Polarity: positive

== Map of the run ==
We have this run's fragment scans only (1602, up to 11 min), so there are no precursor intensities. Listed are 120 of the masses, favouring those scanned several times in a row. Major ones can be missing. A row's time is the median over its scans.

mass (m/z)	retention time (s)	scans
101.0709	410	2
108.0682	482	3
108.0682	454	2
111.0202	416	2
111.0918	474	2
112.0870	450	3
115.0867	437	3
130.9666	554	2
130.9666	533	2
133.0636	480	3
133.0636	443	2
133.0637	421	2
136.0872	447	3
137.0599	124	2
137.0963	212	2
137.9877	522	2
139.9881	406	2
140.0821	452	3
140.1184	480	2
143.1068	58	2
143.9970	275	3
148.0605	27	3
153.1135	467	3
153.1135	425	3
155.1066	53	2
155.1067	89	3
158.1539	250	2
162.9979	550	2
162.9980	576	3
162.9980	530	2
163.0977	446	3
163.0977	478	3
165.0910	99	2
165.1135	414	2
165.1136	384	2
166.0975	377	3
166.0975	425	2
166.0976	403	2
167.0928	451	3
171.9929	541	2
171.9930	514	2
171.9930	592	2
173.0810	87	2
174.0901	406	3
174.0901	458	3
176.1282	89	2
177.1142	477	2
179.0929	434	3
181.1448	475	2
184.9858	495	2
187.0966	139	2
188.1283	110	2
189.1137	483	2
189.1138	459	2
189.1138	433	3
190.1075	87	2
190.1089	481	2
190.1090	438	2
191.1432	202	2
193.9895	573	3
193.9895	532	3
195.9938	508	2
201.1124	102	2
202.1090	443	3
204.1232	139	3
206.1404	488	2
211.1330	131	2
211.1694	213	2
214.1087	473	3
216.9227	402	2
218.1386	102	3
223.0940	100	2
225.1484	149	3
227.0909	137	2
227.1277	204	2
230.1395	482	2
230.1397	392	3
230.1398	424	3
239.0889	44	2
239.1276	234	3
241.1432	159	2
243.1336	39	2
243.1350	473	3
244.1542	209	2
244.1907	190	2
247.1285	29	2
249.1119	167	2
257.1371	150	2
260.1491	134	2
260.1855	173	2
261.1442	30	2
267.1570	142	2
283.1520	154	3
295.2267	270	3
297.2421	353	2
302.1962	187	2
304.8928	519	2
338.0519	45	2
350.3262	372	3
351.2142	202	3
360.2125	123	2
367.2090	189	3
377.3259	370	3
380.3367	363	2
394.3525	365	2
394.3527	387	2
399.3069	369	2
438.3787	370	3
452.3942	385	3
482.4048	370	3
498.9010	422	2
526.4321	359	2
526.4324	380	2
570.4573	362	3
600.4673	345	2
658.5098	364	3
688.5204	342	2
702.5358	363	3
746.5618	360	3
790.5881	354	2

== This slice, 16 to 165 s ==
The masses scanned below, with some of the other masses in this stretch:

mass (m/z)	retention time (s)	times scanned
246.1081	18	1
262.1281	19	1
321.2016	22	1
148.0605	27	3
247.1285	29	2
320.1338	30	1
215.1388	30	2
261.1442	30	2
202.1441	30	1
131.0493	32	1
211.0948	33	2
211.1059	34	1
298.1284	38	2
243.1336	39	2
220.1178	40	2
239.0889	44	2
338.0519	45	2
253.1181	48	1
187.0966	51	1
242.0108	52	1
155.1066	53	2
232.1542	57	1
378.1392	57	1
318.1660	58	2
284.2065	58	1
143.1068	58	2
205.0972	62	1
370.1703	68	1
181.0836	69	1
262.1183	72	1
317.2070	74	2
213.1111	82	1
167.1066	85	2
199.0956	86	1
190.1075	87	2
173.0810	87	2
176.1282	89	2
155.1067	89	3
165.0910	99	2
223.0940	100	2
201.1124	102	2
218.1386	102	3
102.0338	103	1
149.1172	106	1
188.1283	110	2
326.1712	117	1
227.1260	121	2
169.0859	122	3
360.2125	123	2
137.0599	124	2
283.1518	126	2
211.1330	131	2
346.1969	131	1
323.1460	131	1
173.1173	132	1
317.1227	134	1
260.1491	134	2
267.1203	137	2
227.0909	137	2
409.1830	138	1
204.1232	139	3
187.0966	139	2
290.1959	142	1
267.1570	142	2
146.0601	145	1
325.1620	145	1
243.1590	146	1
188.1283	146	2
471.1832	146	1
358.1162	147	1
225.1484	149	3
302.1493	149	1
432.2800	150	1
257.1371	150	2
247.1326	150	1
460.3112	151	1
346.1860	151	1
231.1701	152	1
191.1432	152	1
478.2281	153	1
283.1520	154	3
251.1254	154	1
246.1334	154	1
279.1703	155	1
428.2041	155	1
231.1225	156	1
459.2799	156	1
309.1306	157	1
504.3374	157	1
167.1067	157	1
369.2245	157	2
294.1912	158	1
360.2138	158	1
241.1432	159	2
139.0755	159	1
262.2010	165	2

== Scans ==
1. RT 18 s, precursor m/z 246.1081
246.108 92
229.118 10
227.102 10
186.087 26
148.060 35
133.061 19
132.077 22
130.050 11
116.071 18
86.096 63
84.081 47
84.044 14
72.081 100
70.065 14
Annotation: The ion is C9H16N3O5+. Estimated probability 0.96.
Assigned peaks:
- m/z 70.065 C4H8N+
- m/z 72.081 C4H10N+
- m/z 84.044 C4H6NO+
- m/z 84.081 C5H10N+
- m/z 86.096 C5H12N+
- m/z 116.071 C5H10NO2+
- m/z 130.050 C5H8NO3+
- m/z 132.077 C4H10N3O2+
- m/z 133.061 C4H9N2O3+
- m/z 148.060 C5H10NO4+ (C4H6N2O lost)
- m/z 186.087 C7H12N3O3+ (C2H4O2 lost)
- m/z 246.108 precursor

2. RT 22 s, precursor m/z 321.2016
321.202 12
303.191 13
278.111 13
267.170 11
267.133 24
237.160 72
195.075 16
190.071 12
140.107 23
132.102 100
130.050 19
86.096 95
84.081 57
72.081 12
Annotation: C14H29N2O6+; most likely C14H28N2O6 as [M+H]+. No structure assigned. Estimated probability 0.88.
Ranked candidates for C14H28N2O6 [M+H]+:
- CCC(=O)NCCCCCNCC(=O)C(O)C(O)C(O)CO (in silico): 0.20
- none of these: 0.80
Assigned peaks:
- m/z 72.081 C4H10N+
- m/z 84.081 C5H10N+
- m/z 86.096 C5H12N+
- m/z 130.050 C5H8NO3+
- m/z 132.102 C6H14NO2+
- m/z 140.107 C8H14NO+
- m/z 190.071 C7H12NO5+
- m/z 237.160 C13H21N2O2+
- m/z 267.170 C14H23N2O3+ (3 H2O lost)
- m/z 303.191 C14H27N2O5+ (H2O lost)
- m/z 321.202 precursor

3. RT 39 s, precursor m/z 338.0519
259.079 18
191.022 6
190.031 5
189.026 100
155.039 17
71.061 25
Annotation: [M+H]+ of C8H15N7O2S3: famotidine, NC(N)=Nc1nc(CSCCC(N)=NS(N)(=O)=O)cs1. Estimated probability 0.95. Likely class: Azoles.
Ranked candidates for C8H15N7O2S3 [M+H]+:
- famotidine, NC(N)=Nc1nc(CSCCC(N)=NS(N)(=O)=O)cs1: 0.95
- none of these: 0.05
Assigned peaks:
- m/z 71.061 C3H7N2+
- m/z 155.039 C5H7N4S+
- m/z 189.026 C5H9N4S2+
- m/z 259.079 C8H15N6S2+ (HNO2S lost)

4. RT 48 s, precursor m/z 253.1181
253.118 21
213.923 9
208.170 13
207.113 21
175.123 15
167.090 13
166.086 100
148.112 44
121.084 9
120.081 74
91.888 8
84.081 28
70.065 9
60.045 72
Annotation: [M+H]+ of C12H16N2O4. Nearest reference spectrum Ser-phe, NC(CO)C(=O)NC(Cc1ccccc1)C(=O)O; the fit is partial, so an isomer is as likely. Belongs to Organic acids and derivatives / Carboxylic acids and derivatives.
Assigned peaks:
- m/z 60.045 C2H6NO+
- m/z 70.065 C4H8N+
- m/z 84.081 C5H10N+
- m/z 120.081 C8H10N+
- m/z 166.086 C9H12NO2+ (C3H5NO2 lost)
- m/z 207.113 C11H15N2O2+ (CH2O2 lost)
- m/z 253.118 precursor

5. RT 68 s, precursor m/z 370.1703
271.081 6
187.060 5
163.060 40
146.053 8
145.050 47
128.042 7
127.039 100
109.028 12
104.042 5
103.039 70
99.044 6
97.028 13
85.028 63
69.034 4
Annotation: C14H28NO10+; most likely C14H24O10 as [M+NH4]+. No structure assigned. Estimated probability 0.99. Likely class: Saccharolipids.
Ranked candidates for C14H24O10 [M+NH4]+:
- CCOC1OC(COC(=O)CC(C)(O)CC(=O)O)C(O)C(O)C1O: 0.23
- CCOC1OC(CO)C(OC(=O)CC(C)(O)CC(=O)O)C(O)C1O: 0.07
- none of these: 0.70
Assigned peaks:
- m/z 85.028 C4H5O2+
- m/z 97.028 C5H5O2+
- m/z 99.044 C5H7O2+
- m/z 103.039 C4H7O3+
- m/z 109.028 C6H5O2+
- m/z 127.039 C6H7O3+
- m/z 145.050 C6H9O4+
- m/z 163.060 C6H11O5+
- m/z 187.060 C8H11O5+
- m/z 271.081 C12H15O7+

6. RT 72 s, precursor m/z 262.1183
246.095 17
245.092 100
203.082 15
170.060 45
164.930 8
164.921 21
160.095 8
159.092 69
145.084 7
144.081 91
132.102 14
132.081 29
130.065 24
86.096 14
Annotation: C13H15N3O3, [M+H]+: Trp-gly or an isomer (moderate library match). C(N)(Cc1c[nH]c2ccccc12)C(=O)NCC(=O)O. (Organic acids and derivatives > Carboxylic acids and derivatives).
Assigned peaks:
- m/z 130.065 C9H8N+
- m/z 132.081 C9H10N+
- m/z 144.081 C10H10N+
- m/z 159.092 C10H11N2+
- m/z 170.060 C11H8NO+ (C2H8N2O2 lost)
- m/z 203.082 C11H11N2O2+ (C2H5NO lost)
- m/z 245.092 C13H13N2O3+ (NH3 lost)

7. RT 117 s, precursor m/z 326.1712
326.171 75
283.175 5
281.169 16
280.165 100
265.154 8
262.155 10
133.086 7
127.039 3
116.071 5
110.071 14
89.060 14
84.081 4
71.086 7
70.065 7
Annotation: C15H24N3O5+; most likely C15H23N3O5 as [M+H]+. No structure assigned. Estimated probability 0.78. Likely class: Carboxylic acids and derivatives.
Ranked candidates for C15H23N3O5 [M+H]+:
- O=C(O)CCCCCCCC(=O)NC(Cc1cnc[nH]1)C(=O)O (in silico): 0.20
- none of these: 0.80
Assigned peaks:
- m/z 70.065 C4H8N+
- m/z 71.086 C5H11+
- m/z 84.081 C5H10N+
- m/z 89.060 C4H9O2+
- m/z 110.071 C5H8N3+
- m/z 116.071 C5H10NO2+
- m/z 133.086 C6H13O3+
- m/z 262.155 C14H20N3O2+ (CH2O2 + H2O lost)
- m/z 265.154 C14H21N2O3+ (CH3NO2 lost)
- m/z 280.165 C14H22N3O3+ (CH2O2 lost)
- m/z 326.171 precursor

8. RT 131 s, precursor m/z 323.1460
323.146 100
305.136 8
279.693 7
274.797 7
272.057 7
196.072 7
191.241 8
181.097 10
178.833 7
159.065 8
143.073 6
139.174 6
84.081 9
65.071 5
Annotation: [M+H]+ of C13H18N6O4; best candidate, uncertain: CCN(CC)CCNc1n[n+]([O-])c2cc([N+](=O)[O-])ccc2[n+]1[O-]. This scan alone may not settle the call. Estimated probability 0.63.
Ranked candidates for C13H18N6O4 [M+H]+:
- CCN(CC)CCNc1n[n+]([O-])c2cc([N+](=O)[O-])ccc2[n+]1[O-]: 0.63
- none of these: 0.37
Assigned peaks:
- m/z 84.081 C5H10N+
- m/z 143.073 C10H9N+•
- m/z 159.065 C7H11O4+
- m/z 181.097 C9H13N2O2+
- m/z 196.072 C8H10N3O3+
- m/z 305.136 C13H17N6O3+ (H2O lost)
- m/z 323.146 precursor

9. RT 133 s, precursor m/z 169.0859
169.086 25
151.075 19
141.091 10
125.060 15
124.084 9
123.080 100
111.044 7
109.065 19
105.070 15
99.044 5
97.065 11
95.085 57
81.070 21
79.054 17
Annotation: Level 3: related to the [M+H]+ ion of Terrein, CCCC1CC(=O)C(=O)C1=O, with +CH2 (+14.0157 Da). So [M+H]+ of C9H12O3. Suggests one more CH2 (methylated form or homolog). The formula is firmer than the structure.
Assigned peaks:
- m/z 79.054 C6H7+ (C3H6O3 lost)
- m/z 81.070 C6H9+ (C3H4O3 lost)
- m/z 95.085 C7H11+ (C2H2O3 lost)
- m/z 97.065 C6H9O+ (C3H4O2 lost)
- m/z 99.044 C5H7O2+ (C4H6O lost)
- m/z 105.070 C8H9+ (CH2O2 + H2O lost)
- m/z 109.065 C7H9O+ (C2H4O2 lost)
- m/z 111.044 C6H7O2+ (C3H6O lost)
- m/z 123.080 C8H11O+ (CH2O2 lost)
- m/z 125.060 C7H9O2+ (C2H4O lost)
- m/z 141.091 C8H13O2+ (CO lost)
- m/z 151.075 C9H11O2+ (H2O lost)
- m/z 169.086 precursor

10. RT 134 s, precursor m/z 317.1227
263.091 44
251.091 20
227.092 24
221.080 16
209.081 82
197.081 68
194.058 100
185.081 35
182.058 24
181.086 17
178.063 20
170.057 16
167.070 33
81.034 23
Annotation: Level 4: C14H20O8 | [M+H]+.
Assigned peaks:
- m/z 81.034 C5H5O+
- m/z 167.070 C9H11O3+
- m/z 170.057 C8H10O4+•
- m/z 178.063 C10H10O3+•
- m/z 181.086 C10H13O3+
- m/z 182.058 C9H10O4+•
- m/z 185.081 C9H13O4+
- m/z 194.058 C10H10O4+•
- m/z 197.081 C10H13O4+
- m/z 209.081 C11H13O4+
- m/z 221.080 C12H13O4+
- m/z 227.092 C11H15O5+ (C3H6O3 lost)
- m/z 251.091 C13H15O5+
- m/z 263.091 C14H15O5+ (3 H2O lost)

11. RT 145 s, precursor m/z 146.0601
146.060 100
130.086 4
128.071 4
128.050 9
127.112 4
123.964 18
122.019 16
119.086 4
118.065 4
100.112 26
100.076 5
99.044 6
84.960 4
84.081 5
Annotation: Ion formula probably C9H8NO+.

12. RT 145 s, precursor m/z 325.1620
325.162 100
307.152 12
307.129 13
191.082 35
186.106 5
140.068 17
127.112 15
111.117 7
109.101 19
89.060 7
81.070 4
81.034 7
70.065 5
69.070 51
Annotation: C15H26NaO6+; most likely C15H26O6 as [M+Na]+. No structure assigned. This ion alone may not settle the call. Estimated probability 0.85.
Assigned peaks:
- m/z 69.070 C5H9+
- m/z 81.034 C5H5O+
- m/z 81.070 C6H9+
- m/z 89.060 C4H9O2+
- m/z 109.101 C8H13+
- m/z 111.117 C8H15+
- m/z 127.112 C8H15O+
- m/z 307.152 C15H24NaO5+ (H2O lost)
- m/z 325.162 precursor

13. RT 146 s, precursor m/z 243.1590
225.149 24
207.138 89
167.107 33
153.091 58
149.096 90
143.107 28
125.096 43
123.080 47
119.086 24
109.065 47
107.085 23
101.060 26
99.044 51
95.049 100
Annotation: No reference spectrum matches. No formula scored well. Precursor loses H2O to 225.149, 2 H2O to 207.138. By mass alone: 167.107 C10H15O2+, 143.107 C8H15O2+, 125.096 C8H13O+, 123.080 C8H11O+, 109.065 C7H9O+, 107.085 C8H11+, 101.060 C5H9O2+, 99.044 C5H7O2+, 95.049 C6H7O+.

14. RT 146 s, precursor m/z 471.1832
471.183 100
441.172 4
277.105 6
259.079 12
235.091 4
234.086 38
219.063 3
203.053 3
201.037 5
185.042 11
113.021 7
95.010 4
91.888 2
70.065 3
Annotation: C20H32NaO11+; most likely C20H32O11 as [M+Na]+. No structure assigned. Estimated probability 0.97. Likely class: Benzene and substituted derivatives.
Ranked candidates for C20H32O11 [M+Na]+:
- COc1cc(CCCO)cc(OC)c1OC(CO)COC1OC(CO)C(O)C(O)C1O (in silico): 0.19
- COc1cc(OC(CO)COC2OC(CO)C(O)C(O)C2O)c(OC)cc1CCCO: 0.13
- none of these: 0.68
Assigned peaks:
- m/z 95.010 C3H4NaO2+
- m/z 113.021 C3H6NaO3+
- m/z 185.042 C6H10NaO5+
- m/z 201.037 C6H10NaO6+
- m/z 203.053 C6H12NaO6+
- m/z 219.063 C10H12NaO4+
- m/z 234.086 C11H15NaO4+•
- m/z 259.079 C9H16NaO7+
- m/z 277.105 C13H18NaO5+
- m/z 441.172 C19H30NaO10+ (CH2O lost)
- m/z 471.183 precursor

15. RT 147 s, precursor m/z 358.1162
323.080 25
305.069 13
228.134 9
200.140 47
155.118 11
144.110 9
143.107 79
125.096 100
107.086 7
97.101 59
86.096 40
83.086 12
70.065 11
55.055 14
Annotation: Ion formula probably C12H24NO9S+. This ion alone may not settle the call. Estimated probability 0.75.
Assigned peaks:
- m/z 55.055 C4H7+
- m/z 83.086 C6H11+
- m/z 97.101 C7H13+
- m/z 107.086 C8H11+
- m/z 125.096 C8H13O+
- m/z 143.107 C8H15O2+
- m/z 305.069 C12H17O7S+ (2 H2O + NH3 lost)
- m/z 323.080 C12H19O8S+ (H2O + NH3 lost)

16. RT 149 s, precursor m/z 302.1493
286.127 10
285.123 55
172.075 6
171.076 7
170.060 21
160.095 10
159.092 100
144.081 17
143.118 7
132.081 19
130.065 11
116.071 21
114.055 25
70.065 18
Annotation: [M+H]+ of C16H19N3O3. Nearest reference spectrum trp-pro, NC(Cc1c[nH]c2ccccc12)C(=O)N1CCCC1C(=O)O; the fit is partial, so an isomer is as likely. Class: Organic acids and derivatives > Carboxylic acids and derivatives.
Assigned peaks:
- m/z 132.081 C9H10N+
- m/z 144.081 C10H10N+
- m/z 159.092 C10H11N2+
- m/z 170.060 C11H8NO+
- m/z 285.123 C16H17N2O3+ (NH3 lost)

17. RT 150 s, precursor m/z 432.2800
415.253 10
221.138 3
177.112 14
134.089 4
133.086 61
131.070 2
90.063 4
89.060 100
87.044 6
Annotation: [M+NH4]+ of C18H38O10, probably Nonaethylene glycol, OCCOCCOCCOCCOCCOCCOCCOCCOCCO. Estimated probability 0.88. Likely class: Organooxygen compounds.
Ranked candidates for C18H38O10 [M+NH4]+:
- Nonaethylene glycol, OCCOCCOCCOCCOCCOCCOCCOCCOCCO: 0.88
- none of these: 0.12
Assigned peaks:
- m/z 87.044 C4H7O2+
- m/z 89.060 C4H9O2+
- m/z 133.086 C6H13O3+
- m/z 177.112 C8H17O4+
- m/z 415.253 C18H39O10+ (NH3 lost)

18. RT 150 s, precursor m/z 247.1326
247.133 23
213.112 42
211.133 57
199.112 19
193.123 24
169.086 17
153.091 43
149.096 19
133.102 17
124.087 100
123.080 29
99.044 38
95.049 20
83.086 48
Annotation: The ion is C15H19O3+. Estimated probability 0.99.
Assigned peaks:
- m/z 83.086 C6H11+
- m/z 95.049 C6H7O+
- m/z 99.044 C5H7O2+
- m/z 123.080 C8H11O+
- m/z 133.102 C10H13+
- m/z 149.096 C10H13O+ (C5H6O2 lost)
- m/z 153.091 C9H13O2+ (C6H6O lost)
- m/z 169.086 C9H13O3+ (C6H6 lost)
- m/z 193.123 C12H17O2+ (C3H2O lost)
- m/z 199.112 C14H15O+ (CH4O2 lost)
- m/z 247.133 precursor

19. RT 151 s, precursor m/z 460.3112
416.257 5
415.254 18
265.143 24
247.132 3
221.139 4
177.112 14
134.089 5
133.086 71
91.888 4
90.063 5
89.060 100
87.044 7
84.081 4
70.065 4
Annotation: [M+NH4]+ of C20H42O10; best candidate, uncertain: PEG-10EO, CCOCCOCCOCCOCCOCCOCCOCCOCCOCCO. Estimated probability 0.52. Likely class: Organooxygen compounds.
Ranked candidates for C20H42O10 [M+NH4]+:
- PEG-10EO, CCOCCOCCOCCOCCOCCOCCOCCOCCOCCO: 0.52
- none of these: 0.48
Assigned peaks:
- m/z 87.044 C4H7O2+
- m/z 89.060 C4H9O2+
- m/z 133.086 C6H13O3+
- m/z 177.112 C8H17O4+
- m/z 415.254 C18H39O10+ (C2H7N lost)

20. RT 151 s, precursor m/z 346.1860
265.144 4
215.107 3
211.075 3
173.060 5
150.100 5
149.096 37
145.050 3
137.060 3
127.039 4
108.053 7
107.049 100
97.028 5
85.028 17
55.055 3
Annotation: Tentatively Rhododendrin, CC(CCc1ccc(O)cc1)OC1OC(CO)C(O)C(O)C1O or a related isomer (C16H24O7, [M+NH4]+). Estimated probability 0.68. Likely class: Fatty Acyls.
Assigned peaks:
- m/z 85.028 C4H5O2+
- m/z 97.028 C5H5O2+
- m/z 107.049 C7H7O+
- m/z 127.039 C6H7O3+
- m/z 149.096 C10H13O+
- m/z 173.060 C11H9O2+
- m/z 265.144 C15H21O4+

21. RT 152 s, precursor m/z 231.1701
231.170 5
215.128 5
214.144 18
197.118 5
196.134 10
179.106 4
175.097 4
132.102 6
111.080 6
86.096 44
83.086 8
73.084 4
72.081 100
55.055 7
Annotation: C11H23N2O3+; most likely C11H22N2O3 as [M+H]+. No structure assigned. Estimated probability 0.97. Likely class: Carboxylic acids and derivatives.
Ranked candidates for C11H22N2O3 [M+H]+:
- Valylleucine, CC(C)CC(NC(=O)C(N)C(C)C)C(=O)O: 0.17
- ValylIsoleucine, CCC(C)C(NC(=O)C(N)C(C)C)C(=O)O: 0.11
- none of these: 0.72
Assigned peaks:
- m/z 55.055 C4H7+
- m/z 72.081 C4H10N+
- m/z 83.086 C6H11+
- m/z 86.096 C5H12N+
- m/z 111.080 C7H11O+
- m/z 132.102 C6H14NO2+ (C5H9NO lost)
- m/z 196.134 C11H18NO2+ (H2O + NH3 lost)
- m/z 214.144 C11H20NO3+ (NH3 lost)
- m/z 231.170 precursor

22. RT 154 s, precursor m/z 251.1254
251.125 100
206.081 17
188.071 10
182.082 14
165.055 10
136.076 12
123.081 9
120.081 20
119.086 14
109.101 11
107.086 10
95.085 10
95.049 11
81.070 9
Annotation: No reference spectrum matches. No formula scored well. By mass alone: 123.081 C8H11O+, 120.081 C8H10N+, 109.101 C8H13+, 107.086 C8H11+, 95.085 C7H11+, 95.049 C6H7O+, 81.070 C6H9+. Often a marker: 120.081 (phenylalanine immonium); isomers are possible.

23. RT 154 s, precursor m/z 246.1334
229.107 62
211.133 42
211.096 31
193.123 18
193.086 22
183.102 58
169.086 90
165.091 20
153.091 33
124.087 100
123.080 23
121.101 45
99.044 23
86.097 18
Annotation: C11H20NO5+; most likely C11H16O5 as [M+NH4]+. No structure assigned. Estimated probability 0.92.
Assigned peaks:
- m/z 99.044 C5H7O2+
- m/z 121.101 C9H13+
- m/z 123.080 C8H11O+
- m/z 153.091 C9H13O2+ (C2H7NO3 lost)
- m/z 165.091 C10H13O2+
- m/z 169.086 C9H13O3+ (C2H7NO2 lost)
- m/z 183.102 C10H15O3+ (CH5NO2 lost)
- m/z 193.086 C11H13O3+ (2 H2O + NH3 lost)
- m/z 211.096 C11H15O4+ (H2O + NH3 lost)
- m/z 229.107 C11H17O5+ (NH3 lost)

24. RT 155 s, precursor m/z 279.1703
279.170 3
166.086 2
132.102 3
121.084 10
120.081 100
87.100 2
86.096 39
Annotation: Tentatively H-Phe-Leu-OH, CC(C)CC(NC(=O)C(N)Cc1ccccc1)C(=O)O or a related isomer (C15H22N2O3, [M+H]+). Estimated probability 0.55. Likely class: Carboxylic acids and derivatives.
Assigned peaks:
- m/z 86.096 C5H12N+
- m/z 120.081 C8H10N+
- m/z 279.170 precursor

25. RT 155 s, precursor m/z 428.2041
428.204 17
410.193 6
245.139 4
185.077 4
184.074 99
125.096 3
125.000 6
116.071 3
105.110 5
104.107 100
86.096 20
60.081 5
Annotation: Likely the lipid LPC 9:1;O2 (C17H34NO9P, [M+H]+). Estimated probability 0.78.
Assigned peaks:
- m/z 60.081 C3H10N+
- m/z 86.096 C5H12N+
- m/z 104.107 C5H14NO+
- m/z 125.000 C2H6O4P+
- m/z 184.074 C5H15NO4P+
- m/z 410.193 C17H33NO8P+ (H2O lost)
- m/z 428.204 precursor

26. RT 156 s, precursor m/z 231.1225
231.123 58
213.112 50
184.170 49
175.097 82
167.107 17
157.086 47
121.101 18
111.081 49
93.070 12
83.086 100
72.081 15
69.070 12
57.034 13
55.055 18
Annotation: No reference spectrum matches. No formula scored well. Precursor loses H2O to 213.112, CH2O2 + H2O to 167.107, C6H10O5 to 69.070. By mass alone: 157.086 C8H13O3+, 121.101 C9H13+, 111.081 C7H11O+, 93.070 C7H9+, 83.086 C6H11+, 72.081 C4H10N+, 69.070 C5H9+, 57.034 C3H5O+, 55.055 C4H7+.

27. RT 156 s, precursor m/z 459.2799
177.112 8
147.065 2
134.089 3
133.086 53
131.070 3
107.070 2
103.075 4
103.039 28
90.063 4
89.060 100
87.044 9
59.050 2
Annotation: [M+H]+ of C20H42O11, probably decaethylene glycol, OCCOCCOCCOCCOCCOCCOCCOCCOCCOCCO. Estimated probability 0.79. Likely class: Organooxygen compounds.
Ranked candidates for C20H42O11 [M+H]+:
- decaethylene glycol, OCCOCCOCCOCCOCCOCCOCCOCCOCCOCCO: 0.79
- none of these: 0.21
Assigned peaks:
- m/z 87.044 C4H7O2+
- m/z 89.060 C4H9O2+
- m/z 103.039 C4H7O3+
- m/z 133.086 C6H13O3+
- m/z 177.112 C8H17O4+

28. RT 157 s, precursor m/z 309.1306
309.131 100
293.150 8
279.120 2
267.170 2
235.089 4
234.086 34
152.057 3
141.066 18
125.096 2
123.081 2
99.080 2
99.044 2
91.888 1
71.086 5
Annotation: C14H22NaO6+; most likely C14H22O6 as [M+Na]+. No structure assigned. Estimated probability 0.90.
Ranked candidates for C14H22O6 [M+Na]+:
- COc1cc(CCCO)cc(OC)c1OC(CO)CO: 0.19
- none of these: 0.81
Assigned peaks:
- m/z 71.086 C5H11+
- m/z 99.044 C5H7O2+
- m/z 99.080 C6H11O+
- m/z 123.081 C8H11O+
- m/z 125.096 C8H13O+
- m/z 234.086 C11H15NaO4+•
- m/z 279.120 C13H20NaO5+ (CH2O lost)
- m/z 309.131 precursor

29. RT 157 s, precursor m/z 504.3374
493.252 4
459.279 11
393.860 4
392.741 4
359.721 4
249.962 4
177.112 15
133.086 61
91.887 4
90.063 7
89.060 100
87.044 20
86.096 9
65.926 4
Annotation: [M+NH4]+ of C22H46O11; best candidate, uncertain: CCOCCOCCOCCOCCOCCOCCOCCOCCOCCOCCO. Estimated probability 0.61. Likely class: Organooxygen compounds.
Ranked candidates for C22H46O11 [M+NH4]+:
- CCOCCOCCOCCOCCOCCOCCOCCOCCOCCOCCO: 0.61
- OCCOCCOCCOCCOCCCCOCCOCCOCCOCCOCCO: 0.03
- none of these: 0.36
Assigned peaks:
- m/z 87.044 C4H7O2+
- m/z 89.060 C4H9O2+
- m/z 133.086 C6H13O3+
- m/z 177.112 C8H17O4+
- m/z 459.279 C20H43O11+ (C2H7N lost)

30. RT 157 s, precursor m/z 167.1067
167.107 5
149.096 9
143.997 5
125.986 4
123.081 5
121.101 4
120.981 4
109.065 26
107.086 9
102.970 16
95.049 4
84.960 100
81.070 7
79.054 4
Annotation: C10H15O2+; most likely C10H14O2 as [M+H]+. No structure assigned. Some main peaks are unassigned, so the spectrum may be mixed.

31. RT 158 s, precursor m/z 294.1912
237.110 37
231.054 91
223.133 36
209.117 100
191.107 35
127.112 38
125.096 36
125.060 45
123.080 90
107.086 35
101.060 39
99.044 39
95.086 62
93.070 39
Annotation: Ion formula probably C13H28NO6+. This scan alone may not settle the call. Estimated probability 0.81.
Assigned peaks:
- m/z 93.070 C7H9+
- m/z 95.086 C7H11+
- m/z 99.044 C5H7O2+
- m/z 101.060 C5H9O2+
- m/z 107.086 C8H11+
- m/z 123.080 C8H11O+
- m/z 125.060 C7H9O2+
- m/z 125.096 C8H13O+
- m/z 127.112 C8H15O+
- m/z 191.107 C12H15O2+
- m/z 209.117 C12H17O3+
- m/z 223.133 C13H19O3+

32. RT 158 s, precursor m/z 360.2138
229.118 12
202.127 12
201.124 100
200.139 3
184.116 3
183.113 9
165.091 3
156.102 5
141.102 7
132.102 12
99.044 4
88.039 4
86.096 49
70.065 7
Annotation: C16H30N3O6+; most likely C16H29N3O6 as [M+H]+. No structure assigned. Estimated probability 0.93.
Ranked candidates for C16H29N3O6 [M+H]+:
- Ile-Asp-Ile, CCC(C)C(N)C(=O)NC(CC(=O)O)C(=O)NC(C(=O)O)C(C)CC: 0.13
- Leu-Asp-Ile, CCC(C)C(NC(=O)C(CC(=O)O)NC(=O)C(N)CC(C)C)C(=O)O: 0.08
- Ile-Asp-Leu, CCC(C)C(N)C(=O)NC(CC(=O)O)C(=O)NC(CC(C)C)C(=O)O: 0.06
- Leu-Asp-Leu, CC(C)CC(N)C(=O)NC(CC(=O)O)C(=O)NC(CC(C)C)C(=O)O: 0.06
- none of these: 0.67
Assigned peaks:
- m/z 70.065 C4H8N+
- m/z 86.096 C5H12N+
- m/z 88.039 C3H6NO2+
- m/z 132.102 C6H14NO2+
- m/z 141.102 C7H13N2O+
- m/z 156.102 C8H14NO2+
- m/z 183.113 C9H15N2O2+
- m/z 201.124 C9H17N2O3+
- m/z 229.118 C10H17N2O4+

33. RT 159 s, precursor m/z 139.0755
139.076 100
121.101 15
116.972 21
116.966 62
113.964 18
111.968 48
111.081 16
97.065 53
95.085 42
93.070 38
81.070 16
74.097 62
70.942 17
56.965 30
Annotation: Ion formula probably C8H11O2+. This ion alone may not settle the call.

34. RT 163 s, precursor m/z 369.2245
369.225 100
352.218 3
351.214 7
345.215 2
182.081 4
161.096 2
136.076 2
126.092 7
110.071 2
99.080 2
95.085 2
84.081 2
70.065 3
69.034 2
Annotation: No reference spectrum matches. Tentative formulas, best first: C16H29N6O4+, score 0.89. The first would be C16H28N6O4 as [M+H]+. If C16H29N6O4+: fragments: 351.214 C16H27N6O3+, 182.081 C9H12NO3+, 161.096 C11H13O+, 136.076 C8H10NO+, 126.092 C7H12NO+, 110.071 C5H8N3+, 99.080 C6H11O+, 95.085 C7H11+, 84.081 C5H10N+, 70.065 C4H8N+, 69.034 C4H5O+. Precursor loses H2O to 351.214.

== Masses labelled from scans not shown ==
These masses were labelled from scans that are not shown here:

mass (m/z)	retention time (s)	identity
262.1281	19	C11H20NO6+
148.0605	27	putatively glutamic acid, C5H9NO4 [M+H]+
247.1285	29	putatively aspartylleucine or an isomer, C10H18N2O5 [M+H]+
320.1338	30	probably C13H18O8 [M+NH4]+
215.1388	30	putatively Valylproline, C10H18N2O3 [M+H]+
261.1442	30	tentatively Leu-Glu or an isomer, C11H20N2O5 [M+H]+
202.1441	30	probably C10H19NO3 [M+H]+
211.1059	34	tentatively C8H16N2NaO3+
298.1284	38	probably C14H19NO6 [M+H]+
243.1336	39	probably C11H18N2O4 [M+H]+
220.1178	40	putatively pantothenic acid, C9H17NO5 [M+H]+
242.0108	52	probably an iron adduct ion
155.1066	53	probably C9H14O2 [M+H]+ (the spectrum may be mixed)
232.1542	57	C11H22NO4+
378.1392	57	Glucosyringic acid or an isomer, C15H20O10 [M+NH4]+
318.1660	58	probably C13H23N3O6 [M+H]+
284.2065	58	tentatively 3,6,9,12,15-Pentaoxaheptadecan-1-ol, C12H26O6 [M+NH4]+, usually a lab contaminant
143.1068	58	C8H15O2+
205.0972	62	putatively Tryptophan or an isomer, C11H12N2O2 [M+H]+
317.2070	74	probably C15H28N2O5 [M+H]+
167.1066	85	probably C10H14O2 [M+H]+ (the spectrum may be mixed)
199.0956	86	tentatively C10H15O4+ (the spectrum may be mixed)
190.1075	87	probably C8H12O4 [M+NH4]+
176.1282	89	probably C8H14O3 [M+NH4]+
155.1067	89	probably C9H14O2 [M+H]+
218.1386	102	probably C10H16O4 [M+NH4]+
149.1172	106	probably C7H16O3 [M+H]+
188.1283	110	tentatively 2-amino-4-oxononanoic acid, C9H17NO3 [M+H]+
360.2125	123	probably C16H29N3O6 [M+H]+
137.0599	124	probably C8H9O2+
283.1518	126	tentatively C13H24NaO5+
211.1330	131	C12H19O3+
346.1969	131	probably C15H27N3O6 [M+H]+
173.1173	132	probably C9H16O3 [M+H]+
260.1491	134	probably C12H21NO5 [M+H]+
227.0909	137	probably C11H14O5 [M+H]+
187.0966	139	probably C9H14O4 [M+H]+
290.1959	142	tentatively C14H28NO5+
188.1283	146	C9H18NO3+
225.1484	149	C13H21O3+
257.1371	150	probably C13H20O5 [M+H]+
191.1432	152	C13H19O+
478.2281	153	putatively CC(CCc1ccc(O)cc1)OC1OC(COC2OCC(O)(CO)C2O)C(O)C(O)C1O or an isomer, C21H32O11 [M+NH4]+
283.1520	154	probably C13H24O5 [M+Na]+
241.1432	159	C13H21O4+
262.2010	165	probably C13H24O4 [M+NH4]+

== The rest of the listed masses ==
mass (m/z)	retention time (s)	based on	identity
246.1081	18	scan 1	C9H16N3O5+
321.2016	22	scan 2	probably C14H28N2O6 [M+H]+
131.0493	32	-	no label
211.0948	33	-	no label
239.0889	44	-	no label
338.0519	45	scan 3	famotidine, C8H15N7O2S3 [M+H]+
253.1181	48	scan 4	tentatively Ser-phe or an isomer, C12H16N2O4 [M+H]+
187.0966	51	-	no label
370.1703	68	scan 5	probably C14H24O10 [M+NH4]+
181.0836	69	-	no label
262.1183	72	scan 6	tentatively Trp-gly or an isomer, C13H15N3O3 [M+H]+
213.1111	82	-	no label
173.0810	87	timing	probably [M+H]+ of the molecule that gives 190.1075 (C8H12O4)
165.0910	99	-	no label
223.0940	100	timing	probably [M+Na]+ of the molecule that gives 218.1386 (C10H16O4)
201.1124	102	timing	probably [M+H]+ of the molecule that gives 218.1386 (C10H16O4)
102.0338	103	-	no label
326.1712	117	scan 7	probably C15H23N3O5 [M+H]+
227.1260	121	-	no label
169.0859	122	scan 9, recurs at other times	probably C9H12O3 [M+H]+ (perhaps background, or a peak's tail)
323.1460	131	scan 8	tentatively CCN(CC)CCNc1n[n+]([O-])c2cc([N+](=O)[O-])ccc2[n+]1[O-], C13H18N6O4 [M+H]+
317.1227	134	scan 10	probably C14H20O8 [M+H]+
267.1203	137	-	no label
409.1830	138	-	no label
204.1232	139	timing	probably [M+NH4]+ of the molecule that gives 187.0966 (C9H14O4)
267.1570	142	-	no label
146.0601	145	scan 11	tentatively C9H8NO+
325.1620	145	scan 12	probably C15H26O6 [M+Na]+
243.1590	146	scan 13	no label
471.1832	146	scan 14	probably C20H32O11 [M+Na]+
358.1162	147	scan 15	tentatively C12H24NO9S+
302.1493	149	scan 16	tentatively trp-pro or an isomer, C16H19N3O3 [M+H]+
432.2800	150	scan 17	likely Nonaethylene glycol, C18H38O10 [M+NH4]+, usually a lab contaminant
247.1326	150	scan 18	C15H19O3+
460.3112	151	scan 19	tentatively PEG-10EO, C20H42O10 [M+NH4]+, usually a lab contaminant
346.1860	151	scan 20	tentatively Rhododendrin or an isomer, C16H24O7 [M+NH4]+
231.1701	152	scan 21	probably C11H22N2O3 [M+H]+
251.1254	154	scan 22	no label
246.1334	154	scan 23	probably C11H16O5 [M+NH4]+
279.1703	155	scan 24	tentatively H-Phe-Leu-OH or an isomer, C15H22N2O3 [M+H]+
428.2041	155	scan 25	likely LPC 9:1;O2, C17H34NO9P [M+H]+
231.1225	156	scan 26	no label
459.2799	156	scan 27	likely decaethylene glycol, C20H42O11 [M+H]+, usually a lab contaminant
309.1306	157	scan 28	probably C14H22O6 [M+Na]+
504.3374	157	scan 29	tentatively CCOCCOCCOCCOCCOCCOCCOCCOCCOCCOCCO, C22H46O11 [M+NH4]+, usually a lab contaminant
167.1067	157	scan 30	probably C10H14O2 [M+H]+ (the spectrum may be mixed)
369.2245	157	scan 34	no label
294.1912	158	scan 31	tentatively C13H28NO6+
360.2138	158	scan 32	probably C16H29N3O6 [M+H]+
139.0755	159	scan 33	tentatively C8H11O2+

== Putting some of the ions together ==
- At 87 s, 2 masses probably come from one molecule, C8H12O4: 190.1075 [M+NH4]+ and 173.0810 [M+H]+.
- At 102 s, 3 masses probably come from one molecule, C10H16O4: 218.1386 [M+NH4]+, 201.1124 [M+H]+ and 223.0940 [M+Na]+.
- At 139 s, 2 masses probably come from one molecule, C9H14O4: 187.0966 [M+H]+ and 204.1232 [M+NH4]+.